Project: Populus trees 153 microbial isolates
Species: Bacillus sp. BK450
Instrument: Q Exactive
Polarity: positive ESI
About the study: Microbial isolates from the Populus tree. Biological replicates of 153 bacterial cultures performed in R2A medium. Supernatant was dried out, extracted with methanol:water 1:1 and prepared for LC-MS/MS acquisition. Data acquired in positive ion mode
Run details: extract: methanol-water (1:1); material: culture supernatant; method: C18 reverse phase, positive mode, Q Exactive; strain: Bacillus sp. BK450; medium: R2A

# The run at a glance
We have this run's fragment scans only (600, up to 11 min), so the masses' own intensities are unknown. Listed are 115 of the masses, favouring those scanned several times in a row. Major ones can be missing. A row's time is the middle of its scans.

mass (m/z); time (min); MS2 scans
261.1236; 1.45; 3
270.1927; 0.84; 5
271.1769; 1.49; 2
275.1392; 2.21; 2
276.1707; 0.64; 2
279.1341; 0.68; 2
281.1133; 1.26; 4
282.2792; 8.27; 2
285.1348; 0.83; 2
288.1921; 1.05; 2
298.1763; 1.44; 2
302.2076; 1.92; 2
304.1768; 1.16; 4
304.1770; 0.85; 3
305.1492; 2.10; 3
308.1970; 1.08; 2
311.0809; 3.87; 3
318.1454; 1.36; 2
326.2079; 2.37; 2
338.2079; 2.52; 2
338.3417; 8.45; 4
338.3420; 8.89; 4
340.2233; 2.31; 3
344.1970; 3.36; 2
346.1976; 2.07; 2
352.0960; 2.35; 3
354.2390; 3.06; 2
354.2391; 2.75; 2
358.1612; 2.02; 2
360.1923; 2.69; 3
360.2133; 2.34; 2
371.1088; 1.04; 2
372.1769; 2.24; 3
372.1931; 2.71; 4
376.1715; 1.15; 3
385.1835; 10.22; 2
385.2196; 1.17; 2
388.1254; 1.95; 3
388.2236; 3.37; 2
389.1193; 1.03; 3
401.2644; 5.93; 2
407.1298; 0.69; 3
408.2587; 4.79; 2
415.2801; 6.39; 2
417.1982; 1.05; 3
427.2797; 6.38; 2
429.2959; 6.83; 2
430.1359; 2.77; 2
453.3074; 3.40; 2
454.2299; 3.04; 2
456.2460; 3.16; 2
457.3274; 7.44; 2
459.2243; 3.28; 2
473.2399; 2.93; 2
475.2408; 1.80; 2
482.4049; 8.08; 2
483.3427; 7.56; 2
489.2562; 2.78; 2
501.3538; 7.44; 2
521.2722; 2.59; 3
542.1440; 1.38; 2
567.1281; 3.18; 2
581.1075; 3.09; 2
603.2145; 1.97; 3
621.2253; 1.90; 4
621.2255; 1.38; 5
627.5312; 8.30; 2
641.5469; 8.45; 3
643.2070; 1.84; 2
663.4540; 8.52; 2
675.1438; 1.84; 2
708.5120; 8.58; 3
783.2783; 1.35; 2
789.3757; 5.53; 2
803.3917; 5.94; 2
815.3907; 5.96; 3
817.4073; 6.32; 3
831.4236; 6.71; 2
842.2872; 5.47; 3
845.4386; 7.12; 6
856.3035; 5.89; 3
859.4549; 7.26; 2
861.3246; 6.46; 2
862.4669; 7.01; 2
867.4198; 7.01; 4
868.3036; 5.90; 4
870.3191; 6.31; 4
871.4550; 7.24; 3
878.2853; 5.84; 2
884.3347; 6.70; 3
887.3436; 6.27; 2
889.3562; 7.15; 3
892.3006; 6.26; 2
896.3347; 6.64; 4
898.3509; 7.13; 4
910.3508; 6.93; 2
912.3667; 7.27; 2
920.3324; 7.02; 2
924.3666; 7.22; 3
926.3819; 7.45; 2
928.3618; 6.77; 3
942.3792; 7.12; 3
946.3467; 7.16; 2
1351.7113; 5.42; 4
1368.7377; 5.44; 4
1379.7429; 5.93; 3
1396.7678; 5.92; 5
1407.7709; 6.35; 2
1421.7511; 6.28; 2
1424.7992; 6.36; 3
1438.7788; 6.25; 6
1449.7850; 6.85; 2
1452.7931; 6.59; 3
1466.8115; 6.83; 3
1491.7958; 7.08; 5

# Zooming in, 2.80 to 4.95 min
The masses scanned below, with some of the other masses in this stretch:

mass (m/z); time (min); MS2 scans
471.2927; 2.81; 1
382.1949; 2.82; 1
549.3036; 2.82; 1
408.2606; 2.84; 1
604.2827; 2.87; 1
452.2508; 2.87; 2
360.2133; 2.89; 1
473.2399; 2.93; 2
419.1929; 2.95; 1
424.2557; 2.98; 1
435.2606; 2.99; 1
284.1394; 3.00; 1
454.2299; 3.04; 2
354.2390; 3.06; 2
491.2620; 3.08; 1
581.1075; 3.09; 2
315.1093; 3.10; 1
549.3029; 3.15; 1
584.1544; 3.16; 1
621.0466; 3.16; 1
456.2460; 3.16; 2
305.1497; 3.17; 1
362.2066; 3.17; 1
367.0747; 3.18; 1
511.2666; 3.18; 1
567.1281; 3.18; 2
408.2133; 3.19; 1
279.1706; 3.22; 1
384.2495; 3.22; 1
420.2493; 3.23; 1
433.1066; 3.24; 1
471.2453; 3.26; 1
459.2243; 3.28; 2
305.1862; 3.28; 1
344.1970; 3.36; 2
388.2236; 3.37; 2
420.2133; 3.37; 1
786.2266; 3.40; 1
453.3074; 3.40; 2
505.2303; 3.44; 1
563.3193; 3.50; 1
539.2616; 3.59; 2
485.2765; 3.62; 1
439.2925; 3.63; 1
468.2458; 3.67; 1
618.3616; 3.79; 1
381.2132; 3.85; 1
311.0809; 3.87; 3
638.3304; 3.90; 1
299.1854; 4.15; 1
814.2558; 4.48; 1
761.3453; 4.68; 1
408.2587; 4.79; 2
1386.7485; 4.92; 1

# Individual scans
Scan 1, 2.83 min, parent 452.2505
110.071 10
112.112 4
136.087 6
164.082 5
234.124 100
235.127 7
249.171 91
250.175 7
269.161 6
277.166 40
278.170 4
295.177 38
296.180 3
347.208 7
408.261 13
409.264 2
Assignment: Tentative composition C21H34N5O6+.
Peak assignments: m/z 408.261 C20H34N5O4+ (CO2 lost); m/z 347.208 C18H27N4O3+; m/z 295.177 C14H23N4O3+; m/z 277.166 C14H21N4O2+; m/z 269.161 C12H21N4O3+; m/z 249.171 C13H21N4O+; m/z 234.124 C12H16N3O2+; m/z 164.082 C8H10N3O+; m/z 136.087 C7H10N3+; m/z 110.071 C5H8N3+

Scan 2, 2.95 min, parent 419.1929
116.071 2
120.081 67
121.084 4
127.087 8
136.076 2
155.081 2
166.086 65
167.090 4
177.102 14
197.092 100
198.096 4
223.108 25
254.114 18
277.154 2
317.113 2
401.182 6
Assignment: Likely formula C20H26N4O6 ([M+H]+, ion C20H27N4O6+).
Peak assignments: m/z 401.182 C20H25N4O5+ (H2O lost); m/z 254.114 C11H16N3O4+; m/z 223.108 C11H15N2O3+; m/z 197.092 C9H13N2O3+; m/z 177.102 C10H13N2O+; m/z 166.086 C9H12NO2+; m/z 127.087 C6H11N2O+; m/z 120.081 C8H10N+

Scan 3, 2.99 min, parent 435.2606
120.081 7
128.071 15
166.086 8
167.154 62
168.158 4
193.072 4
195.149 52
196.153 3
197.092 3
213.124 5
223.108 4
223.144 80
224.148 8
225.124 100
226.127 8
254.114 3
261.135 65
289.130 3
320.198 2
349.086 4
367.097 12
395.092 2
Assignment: Likely formula C22H34N4O5 ([M+H]+, ion C22H35N4O5+).
Peak assignments: m/z 261.135 C13H17N4O2+; m/z 225.124 C11H17N2O3+; m/z 223.144 C12H19N2O2+; m/z 213.124 C10H17N2O3+; m/z 195.149 C11H19N2O+; m/z 193.072 C8H9N4O2+; m/z 167.154 C10H19N2+; m/z 166.086 C9H12NO2+; m/z 128.071 C6H10NO2+; m/z 120.081 C8H10N+

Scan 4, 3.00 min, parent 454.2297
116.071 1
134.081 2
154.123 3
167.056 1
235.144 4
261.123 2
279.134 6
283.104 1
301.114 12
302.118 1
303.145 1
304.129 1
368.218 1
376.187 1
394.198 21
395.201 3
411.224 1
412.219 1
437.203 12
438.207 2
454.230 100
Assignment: Neutral losses: NH3 to 437.203. Small ions: 154.123 C9H16NO+, 134.081 C5H12NO3+. No formula scored well. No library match.

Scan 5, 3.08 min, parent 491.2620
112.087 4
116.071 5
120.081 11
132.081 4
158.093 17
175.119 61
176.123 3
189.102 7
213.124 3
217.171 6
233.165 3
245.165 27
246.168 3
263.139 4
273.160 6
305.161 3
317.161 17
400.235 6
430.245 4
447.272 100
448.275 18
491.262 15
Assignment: Likely formula C23H34N6O6 ([M+H]+, ion C23H35N6O6+).
Peak assignments: m/z 491.262 precursor; m/z 447.272 C22H35N6O4+ (CO2 lost); m/z 400.235 C21H30N5O3+ (C2H5NO3 lost); m/z 317.161 C16H21N4O3+; m/z 273.160 C16H21N2O2+; m/z 245.165 C15H21N2O+; m/z 217.171 C14H21N2+; m/z 189.102 C11H13N2O+; m/z 175.119 C6H15N4O2+; m/z 158.093 C6H12N3O2+; m/z 132.081 C9H10N+; m/z 120.081 C8H10N+; m/z 116.071 C5H10NO2+

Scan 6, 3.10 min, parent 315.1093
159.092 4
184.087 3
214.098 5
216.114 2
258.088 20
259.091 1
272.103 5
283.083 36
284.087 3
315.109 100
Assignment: Likely formula C15H14N4O4 ([M+H]+, ion C15H15N4O4+). Class: Pteridines and derivatives.
Peak assignments: m/z 315.109 precursor; m/z 283.083 C14H11N4O3+ (CH4O lost); m/z 272.103 C14H14N3O3+ (HNCO lost); m/z 258.088 C13H12N3O3+ (C2H3NO lost); m/z 216.114 C12H14N3O+ (C3HNO3 lost); m/z 214.098 C12H12N3O+; m/z 184.087 C11H10N3+; m/z 159.092 C10H11N2+

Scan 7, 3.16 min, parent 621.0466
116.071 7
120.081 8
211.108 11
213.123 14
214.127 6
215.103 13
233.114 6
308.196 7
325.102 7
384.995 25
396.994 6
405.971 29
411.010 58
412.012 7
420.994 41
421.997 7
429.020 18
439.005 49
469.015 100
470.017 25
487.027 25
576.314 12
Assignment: Small ions: 120.081 C8H10N+, 116.071 C5H10NO2+. No formula scored well. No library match.

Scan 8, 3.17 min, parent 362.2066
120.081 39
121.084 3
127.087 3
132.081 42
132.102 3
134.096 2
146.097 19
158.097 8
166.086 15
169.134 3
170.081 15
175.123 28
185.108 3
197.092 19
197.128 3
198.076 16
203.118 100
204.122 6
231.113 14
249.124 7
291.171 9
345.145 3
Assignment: Likely formula C19H27N3O4 ([M+H]+, ion C19H28N3O4+).
Peak assignments: m/z 291.171 C16H23N2O3+ (C3H5NO lost); m/z 249.124 C13H17N2O3+; m/z 231.113 C13H15N2O2+; m/z 203.118 C12H15N2O+; m/z 198.076 C9H12NO4+; m/z 197.092 C9H13N2O3+; m/z 175.123 C11H15N2+; m/z 170.081 C8H12NO3+; m/z 166.086 C9H12NO2+; m/z 158.097 C11H12N+; m/z 146.097 C10H12N+; m/z 132.081 C9H10N+; m/z 120.081 C8H10N+

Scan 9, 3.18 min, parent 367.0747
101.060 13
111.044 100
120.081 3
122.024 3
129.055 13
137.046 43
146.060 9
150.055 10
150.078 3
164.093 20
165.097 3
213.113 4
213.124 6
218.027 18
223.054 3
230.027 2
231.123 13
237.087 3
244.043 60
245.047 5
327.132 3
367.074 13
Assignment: Small ions: 164.093 C7H10N5+, 137.046 C5H5N4O+, 129.055 C6H9O3+, 111.044 C6H7O2+, 101.060 C5H9O2+. No formula scored well. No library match.

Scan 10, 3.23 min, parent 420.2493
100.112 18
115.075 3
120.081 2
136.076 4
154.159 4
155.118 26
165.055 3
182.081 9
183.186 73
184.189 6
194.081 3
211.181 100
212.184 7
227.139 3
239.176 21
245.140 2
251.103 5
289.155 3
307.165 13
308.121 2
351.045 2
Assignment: Tentative composition C22H34N3O5+.
Peak assignments: m/z 307.165 C16H23N2O4+; m/z 251.103 C12H15N2O4+; m/z 239.176 C13H23N2O2+; m/z 211.181 C12H23N2O+; m/z 183.186 C11H23N2+; m/z 182.081 C9H12NO3+; m/z 155.118 C8H15N2O+; m/z 154.159 C10H20N+; m/z 100.112 C6H14N+

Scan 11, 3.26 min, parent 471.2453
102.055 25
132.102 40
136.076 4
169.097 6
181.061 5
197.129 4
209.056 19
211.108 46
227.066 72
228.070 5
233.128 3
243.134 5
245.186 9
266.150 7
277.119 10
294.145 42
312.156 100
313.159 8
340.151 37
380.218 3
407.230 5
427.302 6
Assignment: Tentative composition C21H35N4O8+.
Peak assignments: m/z 407.230 C20H31N4O5+ (CH2O2 + H2O lost); m/z 340.151 C15H22N3O6+; m/z 312.156 C14H22N3O5+; m/z 294.145 C14H20N3O4+; m/z 277.119 C14H17N2O4+; m/z 266.150 C13H20N3O3+; m/z 245.186 C12H25N2O3+; m/z 243.134 C11H19N2O4+; m/z 227.066 C9H11N2O5+; m/z 211.108 C10H15N2O3+; m/z 209.056 C9H9N2O4+; m/z 181.061 C8H9N2O3+; m/z 169.097 C8H13N2O2+; m/z 132.102 C6H14NO2+; m/z 102.055 C4H8NO2+

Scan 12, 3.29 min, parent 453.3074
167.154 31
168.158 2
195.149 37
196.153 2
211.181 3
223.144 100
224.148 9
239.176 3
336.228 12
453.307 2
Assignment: Likely formula C23H40N4O5 ([M+H]+, ion C23H41N4O5+).
Peak assignments: m/z 453.307 precursor; m/z 336.228 C18H30N3O3+; m/z 223.144 C12H19N2O2+; m/z 195.149 C11H19N2O+; m/z 167.154 C10H19N2+

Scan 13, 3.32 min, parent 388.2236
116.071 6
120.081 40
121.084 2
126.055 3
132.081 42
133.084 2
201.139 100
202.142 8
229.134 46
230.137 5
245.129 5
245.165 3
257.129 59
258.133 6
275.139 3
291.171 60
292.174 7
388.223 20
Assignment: Likely formula C21H29N3O4 ([M+H]+, ion C21H30N3O4+).
Peak assignments: m/z 388.223 precursor; m/z 291.171 C16H23N2O3+ (C5H7NO lost); m/z 257.129 C15H17N2O2+; m/z 245.129 C14H17N2O2+; m/z 229.134 C14H17N2O+; m/z 201.139 C13H17N2+; m/z 132.081 C9H10N+; m/z 120.081 C8H10N+; m/z 116.071 C5H10NO2+

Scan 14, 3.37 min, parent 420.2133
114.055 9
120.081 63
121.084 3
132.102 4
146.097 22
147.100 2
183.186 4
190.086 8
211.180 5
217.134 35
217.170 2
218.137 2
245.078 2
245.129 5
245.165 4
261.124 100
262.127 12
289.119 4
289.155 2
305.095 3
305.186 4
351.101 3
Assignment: Likely formula C21H29N3O6 ([M+H]+, ion C21H30N3O6+).
Peak assignments: m/z 261.124 C14H17N2O3+; m/z 245.129 C14H17N2O2+; m/z 217.134 C13H17N2O+; m/z 211.180 C12H23N2O+; m/z 190.086 C11H12NO2+; m/z 146.097 C10H12N+; m/z 120.081 C8H10N+; m/z 114.055 C5H8NO2+

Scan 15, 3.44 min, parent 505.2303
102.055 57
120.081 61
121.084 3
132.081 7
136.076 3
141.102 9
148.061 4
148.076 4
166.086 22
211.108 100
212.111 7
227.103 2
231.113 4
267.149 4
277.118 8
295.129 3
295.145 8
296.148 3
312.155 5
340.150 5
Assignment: Tentative composition C24H33N4O8+.
Peak assignments: m/z 340.150 C15H22N3O6+; m/z 312.155 C14H22N3O5+; m/z 295.145 C18H19N2O2+; m/z 277.118 C14H17N2O4+; m/z 231.113 C13H15N2O2+; m/z 211.108 C10H15N2O3+; m/z 166.086 C9H12NO2+; m/z 148.076 C9H10NO+; m/z 148.061 C5H10NO4+; m/z 141.102 C7H13N2O+; m/z 132.081 C9H10N+; m/z 120.081 C8H10N+; m/z 102.055 C4H8NO2+

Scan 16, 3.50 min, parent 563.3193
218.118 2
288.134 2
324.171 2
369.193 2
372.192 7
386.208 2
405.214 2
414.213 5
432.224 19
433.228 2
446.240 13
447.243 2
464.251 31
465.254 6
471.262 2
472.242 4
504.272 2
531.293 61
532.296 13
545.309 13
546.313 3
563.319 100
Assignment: Neutral losses: H2O to 545.309, CH4O to 531.293. No formula scored well. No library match.

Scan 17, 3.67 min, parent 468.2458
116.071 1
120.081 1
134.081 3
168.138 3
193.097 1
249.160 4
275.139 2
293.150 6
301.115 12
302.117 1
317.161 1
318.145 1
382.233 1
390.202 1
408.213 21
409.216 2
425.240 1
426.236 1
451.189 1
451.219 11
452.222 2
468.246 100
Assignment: Neutral losses: NH3 to 451.219. Small ions: 168.138 C10H18NO+, 134.081 C5H12NO3+, 120.081 C8H10N+. No formula scored well. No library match.

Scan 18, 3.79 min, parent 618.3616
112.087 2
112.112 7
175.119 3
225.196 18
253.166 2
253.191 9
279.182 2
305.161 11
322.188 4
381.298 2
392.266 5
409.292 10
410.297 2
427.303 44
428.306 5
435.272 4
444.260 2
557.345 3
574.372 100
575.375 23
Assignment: Likely formula C30H47N7O7 ([M+H]+, ion C30H48N7O7+).
Peak assignments: m/z 574.372 C29H48N7O5+ (CO2 lost); m/z 427.303 C20H39N6O4+; m/z 305.161 C15H21N4O3+; m/z 253.191 C14H25N2O2+; m/z 225.196 C13H25N2O+; m/z 112.112 C7H14N+

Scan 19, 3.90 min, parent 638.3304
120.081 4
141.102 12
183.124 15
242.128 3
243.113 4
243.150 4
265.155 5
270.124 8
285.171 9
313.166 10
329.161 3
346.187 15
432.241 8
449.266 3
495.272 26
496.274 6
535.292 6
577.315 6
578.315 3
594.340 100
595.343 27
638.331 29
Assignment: Tentative composition C32H44N7O7+.
Peak assignments: m/z 638.331 precursor; m/z 594.340 C31H44N7O5+ (CO2 lost); m/z 577.315 C31H41N6O5+ (CH3NO2 lost); m/z 535.292 C30H39N4O5+; m/z 495.272 C26H35N6O4+; m/z 432.241 C25H30N5O2+; m/z 313.166 C17H21N4O2+; m/z 285.171 C16H21N4O+; m/z 270.124 C15H16N3O2+; m/z 265.155 C14H21N2O3+; m/z 243.150 C15H19N2O+; m/z 183.124 C8H15N4O+; m/z 141.102 C7H13N2O+

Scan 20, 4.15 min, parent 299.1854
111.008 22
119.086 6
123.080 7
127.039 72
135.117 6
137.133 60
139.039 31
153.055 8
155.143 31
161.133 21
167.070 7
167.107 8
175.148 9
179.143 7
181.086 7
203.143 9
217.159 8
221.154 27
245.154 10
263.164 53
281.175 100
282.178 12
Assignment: Composition C16H27O5+; not identified further.
Peak assignments: m/z 281.175 C16H25O4+ (H2O lost); m/z 263.164 C16H23O3+ (2 H2O lost); m/z 245.154 C16H21O2+ (3 H2O lost); m/z 221.154 C14H21O2+ (C2H6O3 lost); m/z 217.159 C15H21O+; m/z 203.143 C14H19O+; m/z 181.086 C10H13O3+; m/z 179.143 C12H19O+; m/z 175.148 C13H19+; m/z 167.107 C10H15O2+; m/z 167.070 C9H11O3+; m/z 161.133 C12H17+; m/z 155.143 C10H19O+; m/z 153.055 C8H9O3+; m/z 139.039 C7H7O3+; m/z 137.133 C10H17+; m/z 135.117 C10H15+; m/z 127.039 C6H7O3+; m/z 123.080 C8H11O+; m/z 119.086 C9H11+; m/z 111.008 C5H3O3+

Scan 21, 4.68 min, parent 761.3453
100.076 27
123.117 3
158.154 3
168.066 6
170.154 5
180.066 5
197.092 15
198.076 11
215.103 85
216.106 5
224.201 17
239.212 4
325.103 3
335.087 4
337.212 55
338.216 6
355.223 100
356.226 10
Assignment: Small ions: 168.066 C8H10NO3+, 100.076 C5H10NO+. No formula scored well. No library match.

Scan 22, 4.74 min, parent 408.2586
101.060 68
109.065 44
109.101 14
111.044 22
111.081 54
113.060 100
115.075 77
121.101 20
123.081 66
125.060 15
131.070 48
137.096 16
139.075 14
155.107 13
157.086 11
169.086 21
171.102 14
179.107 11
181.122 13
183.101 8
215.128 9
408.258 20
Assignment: Likely formula C19H34O8 ([M+NH4]+, ion C19H38NO8+).
Peak assignments: m/z 408.258 precursor; m/z 215.128 C11H19O4+; m/z 183.101 C10H15O3+; m/z 181.122 C11H17O2+; m/z 179.107 C11H15O2+; m/z 171.102 C9H15O3+; m/z 169.086 C9H13O3+; m/z 157.086 C8H13O3+; m/z 155.107 C9H15O2+; m/z 139.075 C8H11O2+; m/z 137.096 C9H13O+; m/z 131.070 C6H11O3+; m/z 125.060 C7H9O2+; m/z 123.081 C8H11O+; m/z 121.101 C9H13+; m/z 115.075 C6H11O2+; m/z 113.060 C6H9O2+; m/z 111.081 C7H11O+; m/z 111.044 C6H7O2+; m/z 109.101 C8H13+; m/z 109.065 C7H9O+; m/z 101.060 C5H9O2+

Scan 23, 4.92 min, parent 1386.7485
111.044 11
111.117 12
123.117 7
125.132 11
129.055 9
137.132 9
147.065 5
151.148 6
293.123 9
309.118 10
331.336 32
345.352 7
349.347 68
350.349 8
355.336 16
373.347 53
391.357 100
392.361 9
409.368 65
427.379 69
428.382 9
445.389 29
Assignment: Small ions: 151.148 C11H19+, 137.132 C10H17+, 129.055 C6H9O3+, 125.132 C9H17+, 123.117 C9H15+, 111.117 C8H15+, 111.044 C6H7O2+. No formula scored well. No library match.

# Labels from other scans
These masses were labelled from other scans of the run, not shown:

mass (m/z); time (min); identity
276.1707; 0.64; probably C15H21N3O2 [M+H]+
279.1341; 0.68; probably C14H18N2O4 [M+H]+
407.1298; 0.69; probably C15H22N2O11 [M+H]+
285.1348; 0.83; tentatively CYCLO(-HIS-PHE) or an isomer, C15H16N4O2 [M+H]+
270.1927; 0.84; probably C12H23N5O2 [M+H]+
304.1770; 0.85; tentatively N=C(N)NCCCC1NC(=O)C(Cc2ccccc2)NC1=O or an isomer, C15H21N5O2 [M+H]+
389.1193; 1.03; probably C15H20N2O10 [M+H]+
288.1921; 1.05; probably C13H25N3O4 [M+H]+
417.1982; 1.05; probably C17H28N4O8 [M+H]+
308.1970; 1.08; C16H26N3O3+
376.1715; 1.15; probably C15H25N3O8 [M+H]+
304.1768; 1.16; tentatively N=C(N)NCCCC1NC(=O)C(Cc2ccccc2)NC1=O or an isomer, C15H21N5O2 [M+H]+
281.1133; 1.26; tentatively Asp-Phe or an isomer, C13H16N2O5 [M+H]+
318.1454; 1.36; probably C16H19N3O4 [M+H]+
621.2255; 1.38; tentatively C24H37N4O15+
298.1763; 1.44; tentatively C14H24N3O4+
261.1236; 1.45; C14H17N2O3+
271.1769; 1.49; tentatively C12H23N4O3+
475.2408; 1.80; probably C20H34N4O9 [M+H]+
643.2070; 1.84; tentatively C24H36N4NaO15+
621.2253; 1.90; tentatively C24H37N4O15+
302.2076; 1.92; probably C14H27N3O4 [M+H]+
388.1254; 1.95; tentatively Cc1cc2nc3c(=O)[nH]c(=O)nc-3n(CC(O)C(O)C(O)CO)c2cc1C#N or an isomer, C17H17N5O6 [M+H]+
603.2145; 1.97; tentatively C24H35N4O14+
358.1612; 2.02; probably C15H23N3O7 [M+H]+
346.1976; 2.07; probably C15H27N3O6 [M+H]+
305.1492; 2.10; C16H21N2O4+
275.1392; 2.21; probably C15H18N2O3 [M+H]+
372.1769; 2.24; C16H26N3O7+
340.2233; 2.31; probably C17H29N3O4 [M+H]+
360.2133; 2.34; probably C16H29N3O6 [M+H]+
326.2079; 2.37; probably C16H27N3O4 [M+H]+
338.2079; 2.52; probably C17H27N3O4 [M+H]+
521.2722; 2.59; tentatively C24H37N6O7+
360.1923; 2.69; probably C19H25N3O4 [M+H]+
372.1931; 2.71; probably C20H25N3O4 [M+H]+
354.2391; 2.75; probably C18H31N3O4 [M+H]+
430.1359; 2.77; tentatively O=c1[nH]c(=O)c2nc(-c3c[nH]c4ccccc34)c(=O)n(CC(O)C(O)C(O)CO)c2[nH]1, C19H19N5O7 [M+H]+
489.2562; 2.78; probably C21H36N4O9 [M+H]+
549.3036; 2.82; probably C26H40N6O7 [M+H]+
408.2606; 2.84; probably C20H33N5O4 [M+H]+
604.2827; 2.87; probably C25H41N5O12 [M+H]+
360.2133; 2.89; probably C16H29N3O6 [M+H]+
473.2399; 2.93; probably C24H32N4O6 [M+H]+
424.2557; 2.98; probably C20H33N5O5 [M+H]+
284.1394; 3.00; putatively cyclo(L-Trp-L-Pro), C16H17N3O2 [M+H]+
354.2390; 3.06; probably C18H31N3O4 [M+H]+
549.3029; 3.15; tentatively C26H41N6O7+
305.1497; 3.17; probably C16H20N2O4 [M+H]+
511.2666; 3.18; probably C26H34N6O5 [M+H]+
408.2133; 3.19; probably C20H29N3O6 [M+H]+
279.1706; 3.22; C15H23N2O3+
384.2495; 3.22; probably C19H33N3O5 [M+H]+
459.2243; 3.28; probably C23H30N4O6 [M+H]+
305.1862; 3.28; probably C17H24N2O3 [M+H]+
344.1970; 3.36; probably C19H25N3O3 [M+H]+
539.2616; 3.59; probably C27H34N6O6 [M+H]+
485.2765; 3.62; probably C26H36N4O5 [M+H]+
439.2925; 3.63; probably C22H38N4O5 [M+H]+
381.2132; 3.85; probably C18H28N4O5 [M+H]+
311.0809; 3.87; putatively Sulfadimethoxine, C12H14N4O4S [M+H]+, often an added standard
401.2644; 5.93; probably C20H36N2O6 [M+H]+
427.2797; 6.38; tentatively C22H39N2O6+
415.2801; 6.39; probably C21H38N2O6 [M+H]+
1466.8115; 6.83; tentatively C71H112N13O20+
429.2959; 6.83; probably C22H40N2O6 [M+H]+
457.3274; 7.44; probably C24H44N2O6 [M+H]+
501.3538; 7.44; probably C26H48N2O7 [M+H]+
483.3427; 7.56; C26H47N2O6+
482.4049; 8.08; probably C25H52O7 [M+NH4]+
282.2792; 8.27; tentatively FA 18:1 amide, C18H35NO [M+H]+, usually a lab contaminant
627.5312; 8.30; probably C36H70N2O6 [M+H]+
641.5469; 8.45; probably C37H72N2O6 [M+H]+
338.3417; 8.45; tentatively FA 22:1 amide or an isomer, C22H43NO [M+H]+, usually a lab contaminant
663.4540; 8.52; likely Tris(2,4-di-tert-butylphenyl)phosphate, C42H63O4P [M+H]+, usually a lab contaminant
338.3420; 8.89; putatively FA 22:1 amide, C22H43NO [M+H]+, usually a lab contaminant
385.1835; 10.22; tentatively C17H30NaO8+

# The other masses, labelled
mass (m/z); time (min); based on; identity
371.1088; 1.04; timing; probably [M+H-H2O]+ of the molecule that gives 389.1193 (C15H20N2O10)
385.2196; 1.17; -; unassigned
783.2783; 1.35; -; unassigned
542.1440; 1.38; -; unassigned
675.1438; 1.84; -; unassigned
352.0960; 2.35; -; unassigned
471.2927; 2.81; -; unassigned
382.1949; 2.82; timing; probably [M+Na]+ of the molecule that gives 360.2133 (C16H29N3O6)
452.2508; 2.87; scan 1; tentatively C21H34N5O6+
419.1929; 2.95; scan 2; probably C20H26N4O6 [M+H]+
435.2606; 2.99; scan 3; probably C22H34N4O5 [M+H]+
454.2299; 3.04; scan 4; unassigned
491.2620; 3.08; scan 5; probably C23H34N6O6 [M+H]+
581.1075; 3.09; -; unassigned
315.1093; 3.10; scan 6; probably C15H14N4O4 [M+H]+
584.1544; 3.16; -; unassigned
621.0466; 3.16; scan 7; unassigned
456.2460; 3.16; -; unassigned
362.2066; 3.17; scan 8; probably C19H27N3O4 [M+H]+
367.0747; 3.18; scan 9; unassigned
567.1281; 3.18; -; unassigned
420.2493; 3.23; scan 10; tentatively C22H34N3O5+
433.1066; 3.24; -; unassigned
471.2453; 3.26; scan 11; tentatively C21H35N4O8+
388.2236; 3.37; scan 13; probably C21H29N3O4 [M+H]+
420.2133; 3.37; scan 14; probably C21H29N3O6 [M+H]+
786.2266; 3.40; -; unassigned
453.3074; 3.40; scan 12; probably C23H40N4O5 [M+H]+
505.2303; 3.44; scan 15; tentatively C24H33N4O8+
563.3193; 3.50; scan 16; unassigned
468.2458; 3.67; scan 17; unassigned
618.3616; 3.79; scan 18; probably C30H47N7O7 [M+H]+
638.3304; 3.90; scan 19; tentatively C32H44N7O7+
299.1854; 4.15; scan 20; C16H27O5+
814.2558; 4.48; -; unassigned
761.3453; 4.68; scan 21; unassigned
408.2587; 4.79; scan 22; probably C19H34O8 [M+NH4]+
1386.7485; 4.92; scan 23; unassigned
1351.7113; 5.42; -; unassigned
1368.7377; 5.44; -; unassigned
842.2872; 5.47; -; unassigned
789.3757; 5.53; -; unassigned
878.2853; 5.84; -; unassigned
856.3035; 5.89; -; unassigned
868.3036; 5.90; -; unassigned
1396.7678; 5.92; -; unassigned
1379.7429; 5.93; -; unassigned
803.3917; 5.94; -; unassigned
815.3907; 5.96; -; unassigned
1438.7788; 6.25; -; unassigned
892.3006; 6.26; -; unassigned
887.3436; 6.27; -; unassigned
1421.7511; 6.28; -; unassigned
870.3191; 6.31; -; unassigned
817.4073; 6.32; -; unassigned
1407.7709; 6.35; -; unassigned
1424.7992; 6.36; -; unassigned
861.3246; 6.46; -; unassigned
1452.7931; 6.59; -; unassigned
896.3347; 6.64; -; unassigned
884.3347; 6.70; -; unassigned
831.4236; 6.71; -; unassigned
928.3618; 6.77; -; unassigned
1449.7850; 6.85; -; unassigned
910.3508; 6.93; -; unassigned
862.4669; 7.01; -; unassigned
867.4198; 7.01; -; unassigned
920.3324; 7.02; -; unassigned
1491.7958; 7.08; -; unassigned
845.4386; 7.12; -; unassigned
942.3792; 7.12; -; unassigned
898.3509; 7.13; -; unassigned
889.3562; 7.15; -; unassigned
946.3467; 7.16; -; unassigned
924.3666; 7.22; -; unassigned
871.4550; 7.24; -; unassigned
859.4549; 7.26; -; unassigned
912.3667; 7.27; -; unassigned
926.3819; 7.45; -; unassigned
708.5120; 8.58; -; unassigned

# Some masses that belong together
- At 1.03 min, 2 masses probably come from one molecule, C15H20N2O10: 389.1193 [M+H]+ and 371.1088 [M+H-H2O]+.
- At 2.89 min, 2 masses probably come from one molecule, C16H29N3O6: 360.2133 [M+H]+ and 382.1949 [M+Na]+.